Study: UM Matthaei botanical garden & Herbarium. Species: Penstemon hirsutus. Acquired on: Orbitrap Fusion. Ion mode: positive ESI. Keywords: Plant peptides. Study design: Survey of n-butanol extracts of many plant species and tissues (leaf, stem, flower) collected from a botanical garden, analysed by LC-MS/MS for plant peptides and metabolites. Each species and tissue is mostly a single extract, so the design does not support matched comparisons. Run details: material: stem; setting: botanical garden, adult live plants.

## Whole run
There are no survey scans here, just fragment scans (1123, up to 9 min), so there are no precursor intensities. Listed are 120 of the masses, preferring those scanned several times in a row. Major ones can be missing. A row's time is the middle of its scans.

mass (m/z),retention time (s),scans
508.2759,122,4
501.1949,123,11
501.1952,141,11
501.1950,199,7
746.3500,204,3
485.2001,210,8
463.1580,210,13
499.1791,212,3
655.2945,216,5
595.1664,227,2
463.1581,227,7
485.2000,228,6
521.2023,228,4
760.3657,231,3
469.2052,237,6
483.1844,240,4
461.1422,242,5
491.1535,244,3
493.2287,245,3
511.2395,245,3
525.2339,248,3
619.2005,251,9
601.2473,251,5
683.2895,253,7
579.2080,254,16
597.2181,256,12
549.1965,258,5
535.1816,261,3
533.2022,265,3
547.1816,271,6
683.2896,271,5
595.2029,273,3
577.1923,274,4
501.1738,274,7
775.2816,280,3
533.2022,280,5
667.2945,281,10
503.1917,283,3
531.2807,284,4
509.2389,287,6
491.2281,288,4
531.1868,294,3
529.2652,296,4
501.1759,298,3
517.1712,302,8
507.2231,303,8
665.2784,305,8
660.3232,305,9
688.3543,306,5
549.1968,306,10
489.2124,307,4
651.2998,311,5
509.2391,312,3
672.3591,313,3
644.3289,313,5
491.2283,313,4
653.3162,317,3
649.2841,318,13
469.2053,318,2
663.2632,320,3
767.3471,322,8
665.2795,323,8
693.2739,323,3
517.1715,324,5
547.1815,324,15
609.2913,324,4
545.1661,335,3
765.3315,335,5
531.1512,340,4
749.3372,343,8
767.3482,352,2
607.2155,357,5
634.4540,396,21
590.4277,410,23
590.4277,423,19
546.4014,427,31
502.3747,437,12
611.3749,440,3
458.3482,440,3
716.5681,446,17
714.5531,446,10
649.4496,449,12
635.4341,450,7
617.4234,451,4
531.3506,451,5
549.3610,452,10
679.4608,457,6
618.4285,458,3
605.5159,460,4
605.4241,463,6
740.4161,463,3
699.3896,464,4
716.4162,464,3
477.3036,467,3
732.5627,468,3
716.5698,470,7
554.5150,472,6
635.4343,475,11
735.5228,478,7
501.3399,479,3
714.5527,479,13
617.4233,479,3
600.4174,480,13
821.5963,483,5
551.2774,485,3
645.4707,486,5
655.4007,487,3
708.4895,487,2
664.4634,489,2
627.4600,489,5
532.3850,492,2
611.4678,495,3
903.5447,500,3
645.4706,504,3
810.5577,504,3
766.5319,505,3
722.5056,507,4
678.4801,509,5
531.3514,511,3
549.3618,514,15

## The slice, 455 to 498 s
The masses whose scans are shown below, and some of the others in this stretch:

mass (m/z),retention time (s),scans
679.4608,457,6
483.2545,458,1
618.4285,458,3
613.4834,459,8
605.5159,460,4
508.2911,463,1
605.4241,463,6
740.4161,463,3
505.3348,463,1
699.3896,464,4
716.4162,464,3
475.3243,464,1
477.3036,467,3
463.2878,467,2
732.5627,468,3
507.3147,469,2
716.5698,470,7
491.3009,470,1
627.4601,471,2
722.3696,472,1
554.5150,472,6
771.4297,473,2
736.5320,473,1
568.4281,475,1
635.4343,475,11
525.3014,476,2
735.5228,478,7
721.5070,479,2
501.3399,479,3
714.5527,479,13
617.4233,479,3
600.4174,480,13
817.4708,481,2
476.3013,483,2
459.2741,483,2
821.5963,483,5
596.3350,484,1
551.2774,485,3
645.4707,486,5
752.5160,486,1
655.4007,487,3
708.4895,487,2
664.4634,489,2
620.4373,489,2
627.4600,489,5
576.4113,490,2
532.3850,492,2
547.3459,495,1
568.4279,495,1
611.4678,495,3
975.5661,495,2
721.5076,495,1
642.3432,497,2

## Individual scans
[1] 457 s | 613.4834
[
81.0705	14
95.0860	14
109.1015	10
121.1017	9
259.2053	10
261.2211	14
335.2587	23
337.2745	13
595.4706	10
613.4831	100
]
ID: Ion C39H65O5+, likely [M+H]+ of C39H64O5; structure open. Class: Glycerolipids.
Peaks:
613.4831 = C39H65O5+ precursor
595.4706 = C39H63O4+ loss of H2O
337.2745 = C21H37O3+
335.2587 = C21H35O3+
261.2211 = C18H29O+
259.2053 = C18H27O+
121.1017 = C9H13+
109.1015 = C8H13+
95.0860 = C7H11+
81.0705 = C6H9+

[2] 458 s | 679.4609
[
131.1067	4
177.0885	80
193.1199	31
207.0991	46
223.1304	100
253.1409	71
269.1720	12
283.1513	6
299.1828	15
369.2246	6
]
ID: Likely PPG (11), CC(O)COC(C)COC(C)COC(C)COC(C)COC(C)COC(C)COC(C)COC(C)COC(C)COC(C)CO (C33H68O12, [M+Na]+). This ion alone may not settle the call.
Peaks:
299.1828 = C14H28NaO5+
269.1720 = C13H26NaO4+
131.1067 = C7H15O2+

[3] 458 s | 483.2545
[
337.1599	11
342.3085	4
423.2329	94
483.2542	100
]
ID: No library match. Candidate ion formulas, none certain: C32H35O4+, score 0.17. Neutral losses: C2H4O2 to 423.2329.

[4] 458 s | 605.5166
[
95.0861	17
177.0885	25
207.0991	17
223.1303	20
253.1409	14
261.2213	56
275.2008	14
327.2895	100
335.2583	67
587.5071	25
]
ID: Ion C38H69O5+, likely [M+H]+ of C38H68O5; structure open. Class: Glycerolipids.
Peaks:
587.5071 = C38H67O4+ loss of H2O
335.2583 = C21H35O3+
327.2895 = C20H39O3+
275.2008 = C18H27O2+
261.2213 = C18H29O+
95.0861 = C7H11+

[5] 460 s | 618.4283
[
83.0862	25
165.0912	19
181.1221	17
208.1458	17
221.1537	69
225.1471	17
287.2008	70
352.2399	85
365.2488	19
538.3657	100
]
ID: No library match. Candidate ion formulas, none certain: C36H61NO5P+, score 0.26. Low-mass fragments fit 83.0862 C6H11+.

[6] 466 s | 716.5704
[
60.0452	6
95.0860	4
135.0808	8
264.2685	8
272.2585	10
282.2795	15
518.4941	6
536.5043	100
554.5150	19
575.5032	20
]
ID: Ion formula C40H78NO9+; adduct and structure open. Class: Sphingolipids.
Peaks:
575.5032 = C37H67O4+
554.5150 = C34H68NO4+ loss of C6H10O5
536.5043 = C34H66NO3+ loss of C6H12O6
518.4941 = C34H64NO2+ loss of C6H14O7
282.2795 = C18H36NO+
272.2585 = C16H34NO2+
264.2685 = C18H34N+
135.0808 = C9H11O+
95.0860 = C7H11+
60.0452 = C2H6NO+

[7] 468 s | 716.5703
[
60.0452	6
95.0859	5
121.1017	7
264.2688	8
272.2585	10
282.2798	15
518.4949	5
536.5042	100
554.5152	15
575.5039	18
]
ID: Ion formula C40H78NO9+; adduct and structure open. Class: Sphingolipids.
Peaks:
575.5039 = C37H67O4+
554.5152 = C34H68NO4+ loss of C6H10O5
536.5042 = C34H66NO3+ loss of C6H12O6
518.4949 = C34H64NO2+ loss of C6H14O7
282.2798 = C18H36NO+
272.2585 = C16H34NO2+
264.2688 = C18H34N+
121.1017 = C9H13+
95.0859 = C7H11+
60.0452 = C2H6NO+

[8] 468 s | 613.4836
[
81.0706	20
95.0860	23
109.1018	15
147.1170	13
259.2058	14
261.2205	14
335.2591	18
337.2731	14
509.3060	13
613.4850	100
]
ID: Ion C39H65O5+, likely [M+H]+ of C39H64O5; structure open. Class: Glycerolipids.
Peaks:
613.4850 = C39H65O5+ precursor
337.2731 = C21H37O3+
335.2591 = C21H35O3+
261.2205 = C18H29O+
259.2058 = C18H27O+
147.1170 = C11H15+
109.1018 = C8H13+
95.0860 = C7H11+
81.0706 = C6H9+

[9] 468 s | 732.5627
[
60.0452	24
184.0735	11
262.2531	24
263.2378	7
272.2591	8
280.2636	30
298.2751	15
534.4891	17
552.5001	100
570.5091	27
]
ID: Ion C40H78NO10+, likely [M+H]+ of C40H77NO10; structure open. Class: Sphingolipids.
Peaks:
570.5091 = C34H68NO5+ loss of C6H10O5
552.5001 = C34H66NO4+ loss of C6H12O6
534.4891 = C34H64NO3+ loss of C6H14O7
298.2751 = C18H36NO2+
280.2636 = C18H34NO+
272.2591 = C16H34NO2+
263.2378 = C18H31O+
262.2531 = C18H32N+
60.0452 = C2H6NO+

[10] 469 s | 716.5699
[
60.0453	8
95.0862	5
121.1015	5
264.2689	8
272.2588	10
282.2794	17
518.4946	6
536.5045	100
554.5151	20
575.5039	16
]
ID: Level 3: related to HexCer 34:0;O4, with -H2O (-18.0106 Da). Ion formula C40H78NO9+. Treat the relationship as a lead only.
Peaks:
536.5045 = C34H66NO3+ loss of C6H12O6
518.4946 = C34H64NO2+ loss of C6H14O7
282.2794 = C18H36NO+
272.2588 = C16H34NO2+
264.2689 = C18H34N+

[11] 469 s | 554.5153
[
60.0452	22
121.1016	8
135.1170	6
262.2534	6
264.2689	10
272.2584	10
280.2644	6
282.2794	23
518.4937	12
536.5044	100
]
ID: Ion formula C34H68NO4+; adduct and structure open. Class: Sphingolipids.
Peaks:
536.5044 = C34H66NO3+ loss of H2O
518.4937 = C34H64NO2+ loss of 2 H2O
282.2794 = C18H36NO+
280.2644 = C18H34NO+
272.2584 = C16H34NO2+
264.2689 = C18H34N+
262.2534 = C18H32N+
135.1170 = C10H15+
121.1016 = C9H13+
60.0452 = C2H6NO+

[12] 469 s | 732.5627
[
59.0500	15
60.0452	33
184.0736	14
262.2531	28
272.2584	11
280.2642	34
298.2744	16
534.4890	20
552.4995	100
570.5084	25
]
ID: Ion C40H78NO10+, likely [M+H]+ of C40H77NO10; structure open. Class: Sphingolipids.
Peaks:
570.5084 = C34H68NO5+ loss of C6H10O5
552.4995 = C34H66NO4+ loss of C6H12O6
534.4890 = C34H64NO3+ loss of C6H14O7
298.2744 = C18H36NO2+
280.2642 = C18H34NO+
272.2584 = C16H34NO2+
262.2531 = C18H32N+
60.0452 = C2H6NO+
59.0500 = C3H7O+

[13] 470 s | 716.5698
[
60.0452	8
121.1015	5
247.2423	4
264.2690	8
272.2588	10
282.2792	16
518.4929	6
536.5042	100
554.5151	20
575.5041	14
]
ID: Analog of HexCer 34:0;O4; mass difference -18.0106, -H2O. That gives C40H78NO9+. Treat the relationship as a lead only.
Peaks:
536.5042 = C34H66NO3+ loss of C6H12O6
518.4929 = C34H64NO2+ loss of C6H14O7
282.2792 = C18H36NO+
272.2588 = C16H34NO2+
264.2690 = C18H34N+
247.2423 = C18H31+

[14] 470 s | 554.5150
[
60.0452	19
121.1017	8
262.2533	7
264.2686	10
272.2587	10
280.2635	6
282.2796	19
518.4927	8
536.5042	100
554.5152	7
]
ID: Ion formula C34H68NO4+; adduct and structure open. Class: Sphingolipids.
Peaks:
554.5152 = C34H68NO4+ precursor
536.5042 = C34H66NO3+ loss of H2O
518.4927 = C34H64NO2+ loss of 2 H2O
282.2796 = C18H36NO+
280.2635 = C18H34NO+
272.2587 = C16H34NO2+
264.2686 = C18H34N+
262.2533 = C18H32N+
121.1017 = C9H13+
60.0452 = C2H6NO+

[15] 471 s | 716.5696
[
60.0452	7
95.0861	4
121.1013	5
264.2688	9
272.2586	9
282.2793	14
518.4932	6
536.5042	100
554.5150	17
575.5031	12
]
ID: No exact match. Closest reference: HexCer 34:0;O4 ([M+H]+ 734.5777), shifted by -18.0106 (-H2O). Ion formula C40H78NO9+. The formula is firmer than the structure.
Peaks:
536.5042 = C34H66NO3+ loss of C6H12O6
518.4932 = C34H64NO2+ loss of C6H14O7
282.2793 = C18H36NO+
272.2586 = C16H34NO2+
264.2688 = C18H34N+

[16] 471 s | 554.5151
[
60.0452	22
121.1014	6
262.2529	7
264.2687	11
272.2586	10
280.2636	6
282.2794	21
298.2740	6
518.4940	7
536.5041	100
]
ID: Ion formula C34H68NO4+; adduct and structure open. Class: Sphingolipids.
Peaks:
536.5041 = C34H66NO3+ loss of H2O
518.4940 = C34H64NO2+ loss of 2 H2O
298.2740 = C18H36NO2+
282.2794 = C18H36NO+
280.2636 = C18H34NO+
272.2586 = C16H34NO2+
264.2687 = C18H34N+
262.2529 = C18H32N+
121.1014 = C9H13+
60.0452 = C2H6NO+

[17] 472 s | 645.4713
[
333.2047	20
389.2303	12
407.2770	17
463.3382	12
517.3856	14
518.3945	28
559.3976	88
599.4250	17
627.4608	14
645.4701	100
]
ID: Ion C37H66NaO7+, likely [M+Na]+ of C37H66O7; structure open. Class: Fatty Acyls.
Structure candidates for C37H66O7 [M+Na]+, most likely first:
Bullatacin, CCCCCCCCCCC(O)C1CCC(C2CCC(C(O)CCCCCCCCCCC(O)CC3=CC(C)OC3=O)O2)O1: 17%
Squamocin, CCCCCCC(O)CCCC(O)C1CCC(C2CCC(C(O)CCCCCCCCCCCCC3=CC(C)OC3=O)O2)O1: 10%
Bullatacinone, CCCCCCCCCCC(O)C1CCC(C2CCC(C(O)CCCCCCCCCCC3CC(CC(C)=O)C(=O)O3)O2)O1: 10%
Squamostatin-D, CCCCCCCCCCC(O)C1CCC(C(O)CCC(O)C2CCC(CCCCCCCCCC3=CC(C)OC3=O)O2)O1: 9%
gigantetronenin, CCCCCCCCCCCCC=CCCC(O)C(O)CCC(O)C1CCC(CCCCCC(O)CC2=CC(C)OC2=O)O1: 4%
none of these: 50%
Peaks:
645.4701 = C37H66NaO7+ precursor
627.4608 = C37H64NaO6+ loss of H2O
517.3856 = C30H54NaO5+ loss of C7H12O2
463.3382 = C26H48NaO5+ loss of C11H18O2
407.2770 = C22H40NaO5+
389.2303 = C21H34NaO5+

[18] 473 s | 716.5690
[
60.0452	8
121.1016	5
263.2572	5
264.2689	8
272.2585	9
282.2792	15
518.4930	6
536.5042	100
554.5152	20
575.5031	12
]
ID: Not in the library, but it fragments like HexCer 34:0;O4 offset by -18.0106 = -H2O. Ion formula C40H78NO9+. The formula is firmer than the structure.
Peaks:
536.5042 = C34H66NO3+ loss of C6H12O6
518.4930 = C34H64NO2+ loss of C6H14O7
282.2792 = C18H36NO+
272.2585 = C16H34NO2+
264.2689 = C18H34N+

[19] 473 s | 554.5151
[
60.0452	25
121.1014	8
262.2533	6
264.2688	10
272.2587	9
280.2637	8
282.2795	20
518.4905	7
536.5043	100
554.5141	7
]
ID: Ion formula C34H68NO4+; adduct and structure open. Class: Sphingolipids.
Peaks:
554.5141 = C34H68NO4+ precursor
536.5043 = C34H66NO3+ loss of H2O
282.2795 = C18H36NO+
280.2637 = C18H34NO+
272.2587 = C16H34NO2+
264.2688 = C18H34N+
262.2533 = C18H32N+
121.1014 = C9H13+
60.0452 = C2H6NO+

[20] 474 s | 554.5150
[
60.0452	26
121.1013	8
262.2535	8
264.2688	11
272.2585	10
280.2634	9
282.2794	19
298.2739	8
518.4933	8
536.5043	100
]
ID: Ion formula C34H68NO4+; adduct and structure open. Class: Sphingolipids.
Peaks:
536.5043 = C34H66NO3+ loss of H2O
518.4933 = C34H64NO2+ loss of 2 H2O
298.2739 = C18H36NO2+
282.2794 = C18H36NO+
280.2634 = C18H34NO+
272.2585 = C16H34NO2+
264.2688 = C18H34N+
262.2535 = C18H32N+
121.1013 = C9H13+
60.0452 = C2H6NO+

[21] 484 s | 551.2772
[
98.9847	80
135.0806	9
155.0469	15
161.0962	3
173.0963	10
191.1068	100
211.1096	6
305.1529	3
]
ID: Ion C29H44O8P+, likely [M+H]+ of C29H43O8P; structure open.
Structure candidates for C29H43O8P [M+H]+, most likely first:
CCCCOP(=O)(OCCCC)OCC(O)COc1ccc(C(C)(C)c2ccc(OCC3CO3)cc2)cc1 (in silico): 20%
none of these: 80%
Peaks:
211.1096 = C8H20O4P+
191.1068 = C12H15O2+
173.0963 = C12H13O+
155.0469 = C4H12O4P+
135.0806 = C9H11O+
98.9847 = H4O4P+

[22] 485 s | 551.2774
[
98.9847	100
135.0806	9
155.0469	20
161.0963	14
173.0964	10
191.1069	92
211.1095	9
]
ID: Ion formula C29H44O8P+; adduct and structure open.
Peaks:
211.1095 = C8H20O4P+
191.1069 = C12H15O2+
173.0964 = C12H13O+
161.0963 = C11H13O+
155.0469 = C4H12O4P+
135.0806 = C9H11O+
98.9847 = H4O4P+

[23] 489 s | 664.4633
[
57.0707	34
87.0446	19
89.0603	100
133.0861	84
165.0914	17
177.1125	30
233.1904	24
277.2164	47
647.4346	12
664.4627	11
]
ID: Level 3: related to the [M+NH4]+ ion of Nonoxynol-9, CCCCCCCCCc1ccc(OCCOCCOCCOCCOCCOCCOCCOCCOCCO)cc1, with +CH2O (+30.0106 Da). So [M+NH4]+ of C34H62O11. The scaffold is a hypothesis.
Peaks:
664.4627 = C34H66NO11+ precursor
647.4346 = C34H63O11+ loss of NH3
277.2164 = C18H29O2+
177.1125 = C8H17O4+
165.0914 = C10H13O2+
133.0861 = C6H13O3+
89.0603 = C4H9O2+
87.0446 = C4H7O2+
57.0707 = C4H9+

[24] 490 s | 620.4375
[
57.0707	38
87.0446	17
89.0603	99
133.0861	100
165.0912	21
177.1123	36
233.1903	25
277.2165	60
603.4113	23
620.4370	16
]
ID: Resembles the [M+NH4]+ spectrum of Nonoxynol-9 (CCCCCCCCCc1ccc(OCCOCCOCCOCCOCCOCCOCCOCCOCCO)cc1, m/z 634.4525); the precursor differs by -CH2. Formula C32H58O10, [M+NH4]+. Suggests one CH2 fewer (demethylated form or lower homolog). The link is tentative.
Peaks:
620.4370 = C32H62NO10+ precursor
603.4113 = C32H59O10+ loss of NH3
277.2165 = C18H29O2+
233.1903 = C16H25O+
177.1123 = C8H17O4+
165.0912 = C10H13O2+
133.0861 = C6H13O3+
89.0603 = C4H9O2+
87.0446 = C4H7O2+
57.0707 = C4H9+

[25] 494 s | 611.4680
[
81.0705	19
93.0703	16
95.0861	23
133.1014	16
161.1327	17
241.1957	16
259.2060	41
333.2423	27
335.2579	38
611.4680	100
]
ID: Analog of DG 36:6; mass difference -2.0157, -H2. So [M+H]+ of C39H62O5. The formula is firmer than the structure.
Peaks:
611.4680 = C39H63O5+ precursor
335.2579 = C21H35O3+
333.2423 = C21H33O3+
259.2060 = C18H27O+
161.1327 = C12H17+
133.1014 = C10H13+
95.0861 = C7H11+
93.0703 = C7H9+
81.0705 = C6H9+

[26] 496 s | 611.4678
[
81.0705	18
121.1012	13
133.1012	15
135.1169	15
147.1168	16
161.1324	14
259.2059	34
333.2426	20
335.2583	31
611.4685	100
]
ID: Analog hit: DG 36:6 | [M+H]+ | delta -2.0157 | -H2. So [M+H]+ of C39H62O5. The link is tentative.
Peaks:
611.4685 = C39H63O5+ precursor
335.2583 = C21H35O3+
333.2426 = C21H33O3+
259.2059 = C18H27O+
161.1324 = C12H17+
147.1168 = C11H15+
135.1169 = C10H15+
133.1012 = C10H13+
121.1012 = C9H13+
81.0705 = C6H9+

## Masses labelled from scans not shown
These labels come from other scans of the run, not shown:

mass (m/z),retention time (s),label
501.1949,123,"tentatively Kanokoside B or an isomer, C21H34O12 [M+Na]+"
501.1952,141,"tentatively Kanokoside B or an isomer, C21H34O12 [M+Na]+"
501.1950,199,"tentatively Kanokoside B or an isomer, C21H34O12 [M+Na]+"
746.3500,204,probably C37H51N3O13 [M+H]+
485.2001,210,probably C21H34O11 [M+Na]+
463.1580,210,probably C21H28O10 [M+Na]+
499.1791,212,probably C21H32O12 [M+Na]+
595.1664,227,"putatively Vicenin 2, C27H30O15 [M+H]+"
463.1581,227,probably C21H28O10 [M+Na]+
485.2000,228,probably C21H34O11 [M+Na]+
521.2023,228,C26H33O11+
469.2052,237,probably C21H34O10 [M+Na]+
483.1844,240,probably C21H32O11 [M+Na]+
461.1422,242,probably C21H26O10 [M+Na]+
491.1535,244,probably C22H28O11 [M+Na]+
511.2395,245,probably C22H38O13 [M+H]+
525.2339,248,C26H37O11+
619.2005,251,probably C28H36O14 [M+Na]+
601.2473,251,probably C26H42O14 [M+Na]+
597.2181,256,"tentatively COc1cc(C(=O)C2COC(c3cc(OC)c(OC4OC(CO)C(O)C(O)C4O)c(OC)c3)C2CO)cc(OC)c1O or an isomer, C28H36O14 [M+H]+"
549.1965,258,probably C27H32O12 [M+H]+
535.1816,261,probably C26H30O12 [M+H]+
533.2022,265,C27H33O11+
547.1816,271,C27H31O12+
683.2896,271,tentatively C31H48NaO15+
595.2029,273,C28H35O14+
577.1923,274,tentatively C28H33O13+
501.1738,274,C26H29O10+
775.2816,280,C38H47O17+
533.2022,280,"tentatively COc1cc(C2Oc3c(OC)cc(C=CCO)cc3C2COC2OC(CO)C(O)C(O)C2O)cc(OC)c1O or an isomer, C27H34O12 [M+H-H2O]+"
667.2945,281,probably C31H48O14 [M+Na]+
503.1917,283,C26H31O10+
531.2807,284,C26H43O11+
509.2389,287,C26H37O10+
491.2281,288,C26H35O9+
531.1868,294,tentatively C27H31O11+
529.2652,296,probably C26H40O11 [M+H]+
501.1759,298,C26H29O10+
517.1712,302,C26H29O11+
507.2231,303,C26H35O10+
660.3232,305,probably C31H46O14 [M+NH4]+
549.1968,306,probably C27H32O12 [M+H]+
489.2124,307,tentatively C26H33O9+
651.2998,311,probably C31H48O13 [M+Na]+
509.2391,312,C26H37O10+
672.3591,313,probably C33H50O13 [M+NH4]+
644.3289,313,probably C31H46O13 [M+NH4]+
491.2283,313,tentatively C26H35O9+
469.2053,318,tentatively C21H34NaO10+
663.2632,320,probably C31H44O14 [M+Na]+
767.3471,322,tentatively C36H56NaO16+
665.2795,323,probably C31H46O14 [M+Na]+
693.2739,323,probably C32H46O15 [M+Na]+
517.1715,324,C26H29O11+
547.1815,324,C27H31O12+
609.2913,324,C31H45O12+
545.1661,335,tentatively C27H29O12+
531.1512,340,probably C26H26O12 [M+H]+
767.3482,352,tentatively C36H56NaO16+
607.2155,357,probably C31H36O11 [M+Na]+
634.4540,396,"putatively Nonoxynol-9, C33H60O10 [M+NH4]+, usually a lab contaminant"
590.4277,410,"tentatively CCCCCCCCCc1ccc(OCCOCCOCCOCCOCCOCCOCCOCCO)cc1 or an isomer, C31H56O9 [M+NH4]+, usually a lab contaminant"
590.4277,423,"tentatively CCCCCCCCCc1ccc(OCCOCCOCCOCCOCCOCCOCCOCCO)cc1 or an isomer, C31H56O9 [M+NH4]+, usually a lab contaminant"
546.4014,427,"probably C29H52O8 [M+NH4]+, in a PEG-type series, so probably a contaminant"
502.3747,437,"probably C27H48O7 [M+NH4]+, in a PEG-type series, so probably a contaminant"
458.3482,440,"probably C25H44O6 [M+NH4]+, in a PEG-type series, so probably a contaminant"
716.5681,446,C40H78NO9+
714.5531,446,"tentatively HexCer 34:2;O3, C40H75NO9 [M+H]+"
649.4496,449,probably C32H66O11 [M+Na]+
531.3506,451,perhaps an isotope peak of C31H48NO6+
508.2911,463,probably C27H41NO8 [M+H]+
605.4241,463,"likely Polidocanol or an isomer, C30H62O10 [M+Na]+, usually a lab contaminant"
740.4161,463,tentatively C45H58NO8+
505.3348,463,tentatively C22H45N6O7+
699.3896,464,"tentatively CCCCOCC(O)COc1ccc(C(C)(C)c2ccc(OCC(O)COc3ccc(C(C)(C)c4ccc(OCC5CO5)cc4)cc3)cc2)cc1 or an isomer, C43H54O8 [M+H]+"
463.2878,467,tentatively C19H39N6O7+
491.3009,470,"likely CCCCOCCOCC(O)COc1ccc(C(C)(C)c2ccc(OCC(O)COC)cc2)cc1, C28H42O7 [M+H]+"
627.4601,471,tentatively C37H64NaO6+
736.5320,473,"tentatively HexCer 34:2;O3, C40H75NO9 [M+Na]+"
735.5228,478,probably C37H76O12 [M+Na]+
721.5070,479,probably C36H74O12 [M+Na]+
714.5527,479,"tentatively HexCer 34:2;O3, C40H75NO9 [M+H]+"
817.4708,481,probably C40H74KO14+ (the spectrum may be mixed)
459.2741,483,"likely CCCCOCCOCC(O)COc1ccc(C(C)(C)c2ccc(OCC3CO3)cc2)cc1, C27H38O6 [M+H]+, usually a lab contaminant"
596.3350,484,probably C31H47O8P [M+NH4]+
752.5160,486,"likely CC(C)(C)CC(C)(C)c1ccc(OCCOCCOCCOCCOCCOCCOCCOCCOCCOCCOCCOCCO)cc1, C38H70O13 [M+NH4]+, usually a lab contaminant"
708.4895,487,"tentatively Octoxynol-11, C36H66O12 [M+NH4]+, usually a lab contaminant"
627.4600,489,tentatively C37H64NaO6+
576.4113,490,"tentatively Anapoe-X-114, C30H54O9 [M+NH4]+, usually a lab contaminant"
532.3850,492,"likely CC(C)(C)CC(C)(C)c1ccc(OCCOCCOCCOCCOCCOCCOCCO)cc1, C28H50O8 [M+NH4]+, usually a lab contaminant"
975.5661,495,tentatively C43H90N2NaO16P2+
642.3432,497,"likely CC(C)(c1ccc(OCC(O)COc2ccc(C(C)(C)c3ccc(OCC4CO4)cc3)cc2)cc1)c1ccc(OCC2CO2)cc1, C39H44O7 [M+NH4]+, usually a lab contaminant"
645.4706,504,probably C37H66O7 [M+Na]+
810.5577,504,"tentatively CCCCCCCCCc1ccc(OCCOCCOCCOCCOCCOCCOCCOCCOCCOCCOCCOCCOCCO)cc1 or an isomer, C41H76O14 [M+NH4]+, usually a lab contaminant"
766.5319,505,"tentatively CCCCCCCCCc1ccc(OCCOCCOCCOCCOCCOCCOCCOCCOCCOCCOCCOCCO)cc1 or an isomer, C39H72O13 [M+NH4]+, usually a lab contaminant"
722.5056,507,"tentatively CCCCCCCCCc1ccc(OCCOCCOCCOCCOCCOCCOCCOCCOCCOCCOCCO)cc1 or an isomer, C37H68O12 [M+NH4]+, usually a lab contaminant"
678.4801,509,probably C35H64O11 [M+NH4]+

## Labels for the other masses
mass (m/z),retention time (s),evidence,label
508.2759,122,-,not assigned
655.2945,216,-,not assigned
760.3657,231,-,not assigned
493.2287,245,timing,probably [M+H-H2O]+ of the molecule that gives 511.2395 (C22H38O13)
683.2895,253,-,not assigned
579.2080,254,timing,probably [M+H-H2O]+ of the molecule that gives 597.2181 (C28H36O14)
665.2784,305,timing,probably [M+Na]+ of the molecule that gives 660.3232 (C31H46O14)
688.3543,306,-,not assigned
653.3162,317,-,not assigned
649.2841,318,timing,probably [M+Na]+ of the molecule that gives 644.3289 (C31H46O13)
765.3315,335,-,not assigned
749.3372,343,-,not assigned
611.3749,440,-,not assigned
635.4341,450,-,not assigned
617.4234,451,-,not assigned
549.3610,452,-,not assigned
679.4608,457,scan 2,"likely PPG (11), C33H68O12 [M+Na]+, usually a lab contaminant"
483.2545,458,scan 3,not assigned
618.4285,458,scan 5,not assigned
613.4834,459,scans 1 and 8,probably C39H64O5 [M+H]+
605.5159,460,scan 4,probably C38H68O5 [M+H]+
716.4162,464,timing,probably [M+NH4]+ of the molecule that gives 699.3896 (C43H54O8)
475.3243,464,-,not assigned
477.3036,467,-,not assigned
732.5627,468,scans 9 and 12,probably C40H77NO10 [M+H]+
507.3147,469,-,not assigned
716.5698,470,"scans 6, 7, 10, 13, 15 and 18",C40H78NO9+
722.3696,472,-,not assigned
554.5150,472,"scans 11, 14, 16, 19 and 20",C34H68NO4+
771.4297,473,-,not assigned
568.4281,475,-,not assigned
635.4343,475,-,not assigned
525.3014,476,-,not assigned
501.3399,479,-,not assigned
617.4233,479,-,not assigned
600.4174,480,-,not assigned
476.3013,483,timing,"probably [M+NH4]+ of the molecule that gives 459.2741 (C27H38O6), usually a lab contaminant"
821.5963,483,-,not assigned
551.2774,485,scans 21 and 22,probably C29H43O8P [M+H]+
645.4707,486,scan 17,probably C37H66O7 [M+Na]+
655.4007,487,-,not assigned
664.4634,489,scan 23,"probably C34H62O11 [M+NH4]+, in a PEG-type series, so probably a contaminant"
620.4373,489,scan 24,"probably C32H58O10 [M+NH4]+, in a PEG-type series, so probably a contaminant"
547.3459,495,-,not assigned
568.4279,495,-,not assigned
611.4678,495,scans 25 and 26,probably C39H62O5 [M+H]+
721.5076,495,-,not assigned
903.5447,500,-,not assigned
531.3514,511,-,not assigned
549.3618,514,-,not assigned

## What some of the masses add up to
- At 245 s, 2 masses probably come from one molecule, C22H38O13: 511.2395 [M+H]+ and 493.2287 [M+H-H2O]+.
- At 256 s, 2 masses probably come from one molecule, tentatively COc1cc(C(=O)C2COC(c3cc(OC)c(OC4OC(CO)C(O)C(O)C4O)c(OC)c3)C2CO)cc(OC)c1O or an isomer (C28H36O14): 597.2181 [M+H]+ and 579.2080 [M+H-H2O]+.
- At 305 s, 2 masses probably come from one molecule, C31H46O14: 660.3232 [M+NH4]+ and 665.2784 [M+Na]+.
- At 313 s, 2 masses probably come from one molecule, C31H46O13: 644.3289 [M+NH4]+ and 649.2841 [M+Na]+.
- At 464 s, 2 masses probably come from one molecule, tentatively CCCCOCC(O)COc1ccc(C(C)(C)c2ccc(OCC(O)COc3ccc(C(C)(C)c4ccc(OCC5CO5)cc4)cc3)cc2)cc1 or an isomer (C43H54O8): 699.3896 [M+H]+ and 716.4162 [M+NH4]+.
- At 483 s, 2 masses probably come from one molecule, likely CCCCOCCOCC(O)COc1ccc(C(C)(C)c2ccc(OCC3CO3)cc2)cc1 (C27H38O6), usually a lab contaminant: 459.2741 [M+H]+ and 476.3013 [M+NH4]+.